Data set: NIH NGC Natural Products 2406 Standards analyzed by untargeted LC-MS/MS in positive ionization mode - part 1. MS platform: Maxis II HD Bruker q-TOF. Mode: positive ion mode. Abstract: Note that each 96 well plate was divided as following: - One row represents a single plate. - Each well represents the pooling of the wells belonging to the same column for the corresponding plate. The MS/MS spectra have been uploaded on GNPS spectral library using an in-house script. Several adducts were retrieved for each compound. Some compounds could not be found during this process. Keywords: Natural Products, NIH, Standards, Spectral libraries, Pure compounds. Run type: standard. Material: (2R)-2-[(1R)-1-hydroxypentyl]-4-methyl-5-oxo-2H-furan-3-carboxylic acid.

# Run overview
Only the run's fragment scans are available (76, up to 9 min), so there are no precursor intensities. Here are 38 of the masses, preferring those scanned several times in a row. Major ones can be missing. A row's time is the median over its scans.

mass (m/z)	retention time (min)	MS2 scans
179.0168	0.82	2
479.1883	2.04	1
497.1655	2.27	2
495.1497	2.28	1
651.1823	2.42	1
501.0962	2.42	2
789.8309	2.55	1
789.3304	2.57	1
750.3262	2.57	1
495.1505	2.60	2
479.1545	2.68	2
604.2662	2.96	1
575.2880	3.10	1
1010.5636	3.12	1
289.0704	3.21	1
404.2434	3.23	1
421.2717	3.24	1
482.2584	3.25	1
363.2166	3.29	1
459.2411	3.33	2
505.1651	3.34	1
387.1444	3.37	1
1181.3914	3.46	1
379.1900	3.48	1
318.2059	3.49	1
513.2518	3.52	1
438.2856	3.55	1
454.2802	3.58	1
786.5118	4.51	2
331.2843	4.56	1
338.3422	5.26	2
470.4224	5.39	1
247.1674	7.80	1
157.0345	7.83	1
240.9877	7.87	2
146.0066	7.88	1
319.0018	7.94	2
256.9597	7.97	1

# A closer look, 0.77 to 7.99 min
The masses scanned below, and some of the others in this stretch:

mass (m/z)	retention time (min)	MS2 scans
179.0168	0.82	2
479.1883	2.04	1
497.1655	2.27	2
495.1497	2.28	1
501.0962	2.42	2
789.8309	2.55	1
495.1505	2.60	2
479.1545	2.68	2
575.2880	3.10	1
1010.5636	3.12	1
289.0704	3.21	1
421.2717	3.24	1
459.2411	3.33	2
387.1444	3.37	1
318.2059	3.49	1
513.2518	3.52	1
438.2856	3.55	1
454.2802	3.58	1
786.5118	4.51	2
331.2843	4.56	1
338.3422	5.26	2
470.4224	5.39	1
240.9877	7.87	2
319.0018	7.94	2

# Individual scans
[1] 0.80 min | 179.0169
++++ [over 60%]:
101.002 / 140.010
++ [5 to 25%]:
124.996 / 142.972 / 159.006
Best ion formula, uncertain: C4H12NaO2S2+. A better scan would help confirm this.

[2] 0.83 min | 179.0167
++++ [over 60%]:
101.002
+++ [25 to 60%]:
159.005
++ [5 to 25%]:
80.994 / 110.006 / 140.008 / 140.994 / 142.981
Best ion formula, uncertain: C4H12NaO2S2+. A better scan would help confirm this.

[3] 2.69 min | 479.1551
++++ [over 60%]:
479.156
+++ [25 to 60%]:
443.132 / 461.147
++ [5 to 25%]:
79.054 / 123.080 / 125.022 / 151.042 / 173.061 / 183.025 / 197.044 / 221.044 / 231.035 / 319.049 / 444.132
Best ion formula, uncertain: C23H27O11+.

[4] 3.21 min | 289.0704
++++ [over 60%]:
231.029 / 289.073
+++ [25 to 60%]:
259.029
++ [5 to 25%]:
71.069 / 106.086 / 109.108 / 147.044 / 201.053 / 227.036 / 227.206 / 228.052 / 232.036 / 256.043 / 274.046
Best ion formula, uncertain: C15H13O6+.
Chance of each structure for C15H12O6 [M+H]+:
- 7-acetyl-4,9-dimethoxyfuro[3,2-g]chromen-5-one, COc1c2occc2c(OC)c2c(=O)cc(C(C)=O)oc12: 0.16
- 1,3-Dihydroxy-4,5-dimethoxyxanthone, COc1cccc2c(=O)c3c(O)cc(O)c(OC)c3oc12: 0.05
- 3,8-dihydroxy-1,4-dimethoxyxanthen-9-one, COc1c(O)cc(OC)c2c(=O)c3c(O)cccc3oc12: 0.04
- none of these: 0.75

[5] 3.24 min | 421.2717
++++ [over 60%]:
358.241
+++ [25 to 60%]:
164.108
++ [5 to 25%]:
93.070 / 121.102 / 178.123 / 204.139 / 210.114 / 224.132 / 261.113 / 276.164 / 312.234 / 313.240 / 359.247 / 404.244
Best ion formula, uncertain: C23H37N2O5+.

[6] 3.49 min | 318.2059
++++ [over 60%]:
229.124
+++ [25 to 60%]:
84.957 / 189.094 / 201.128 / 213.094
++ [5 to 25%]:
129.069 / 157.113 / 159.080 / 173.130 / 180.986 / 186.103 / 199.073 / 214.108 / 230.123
Best ion formula, uncertain: C19H28NO3+.

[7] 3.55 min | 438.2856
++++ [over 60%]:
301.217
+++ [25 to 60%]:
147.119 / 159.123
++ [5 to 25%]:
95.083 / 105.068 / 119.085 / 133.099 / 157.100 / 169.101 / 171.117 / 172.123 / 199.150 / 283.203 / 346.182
Best ion formula, uncertain: C24H40NO6+.
Chance of each structure for C24H36O6 [M+NH4]+:
- CC(=O)OCC1(O)CC23CCC4C(C)(COC(C)=O)C(=O)CCC4(C)C2CCC1C3: 0.10
- none of these: 0.90

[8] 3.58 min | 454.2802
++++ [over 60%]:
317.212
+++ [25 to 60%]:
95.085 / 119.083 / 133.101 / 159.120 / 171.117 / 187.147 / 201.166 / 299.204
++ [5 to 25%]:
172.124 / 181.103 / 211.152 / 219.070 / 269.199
Best ion formula, uncertain: C24H40NO7+.

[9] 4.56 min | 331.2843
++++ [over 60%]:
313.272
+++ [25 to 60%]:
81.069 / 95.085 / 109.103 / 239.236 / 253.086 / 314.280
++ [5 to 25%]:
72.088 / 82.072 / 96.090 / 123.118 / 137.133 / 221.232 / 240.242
A weak lead: MG 16:0, C19H38O4, [M+H]+.

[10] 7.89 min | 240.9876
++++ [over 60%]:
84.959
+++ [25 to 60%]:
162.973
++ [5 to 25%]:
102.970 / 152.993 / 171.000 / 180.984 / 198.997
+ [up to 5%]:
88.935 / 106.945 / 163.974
Reads as inorganic or metal-containing ion.

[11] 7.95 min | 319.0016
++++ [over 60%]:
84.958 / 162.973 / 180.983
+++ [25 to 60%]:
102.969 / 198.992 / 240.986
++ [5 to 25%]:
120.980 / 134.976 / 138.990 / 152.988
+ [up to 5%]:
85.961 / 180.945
Reads as inorganic or metal-containing ion.

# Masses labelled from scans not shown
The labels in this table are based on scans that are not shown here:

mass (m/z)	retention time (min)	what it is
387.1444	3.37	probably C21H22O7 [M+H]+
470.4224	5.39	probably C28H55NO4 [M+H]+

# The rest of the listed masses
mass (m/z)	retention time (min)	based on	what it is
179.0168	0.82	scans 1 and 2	tentatively C4H12NaO2S2+
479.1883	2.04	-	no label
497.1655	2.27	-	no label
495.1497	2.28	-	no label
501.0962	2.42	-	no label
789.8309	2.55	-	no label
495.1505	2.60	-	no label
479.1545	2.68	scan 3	tentatively C23H27O11+
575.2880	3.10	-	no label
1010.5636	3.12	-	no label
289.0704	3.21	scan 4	tentatively C15H13O6+
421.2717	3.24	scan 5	tentatively C23H37N2O5+
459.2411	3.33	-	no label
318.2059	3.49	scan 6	tentatively C19H28NO3+
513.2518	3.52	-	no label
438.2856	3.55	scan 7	tentatively C24H40NO6+
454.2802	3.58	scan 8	tentatively C24H40NO7+
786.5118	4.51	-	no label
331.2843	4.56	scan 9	tentatively MG 16:0, C19H38O4 [M+H]+
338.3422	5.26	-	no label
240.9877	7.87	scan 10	probably an inorganic or metal-containing ion
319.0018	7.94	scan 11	probably an inorganic or metal-containing ion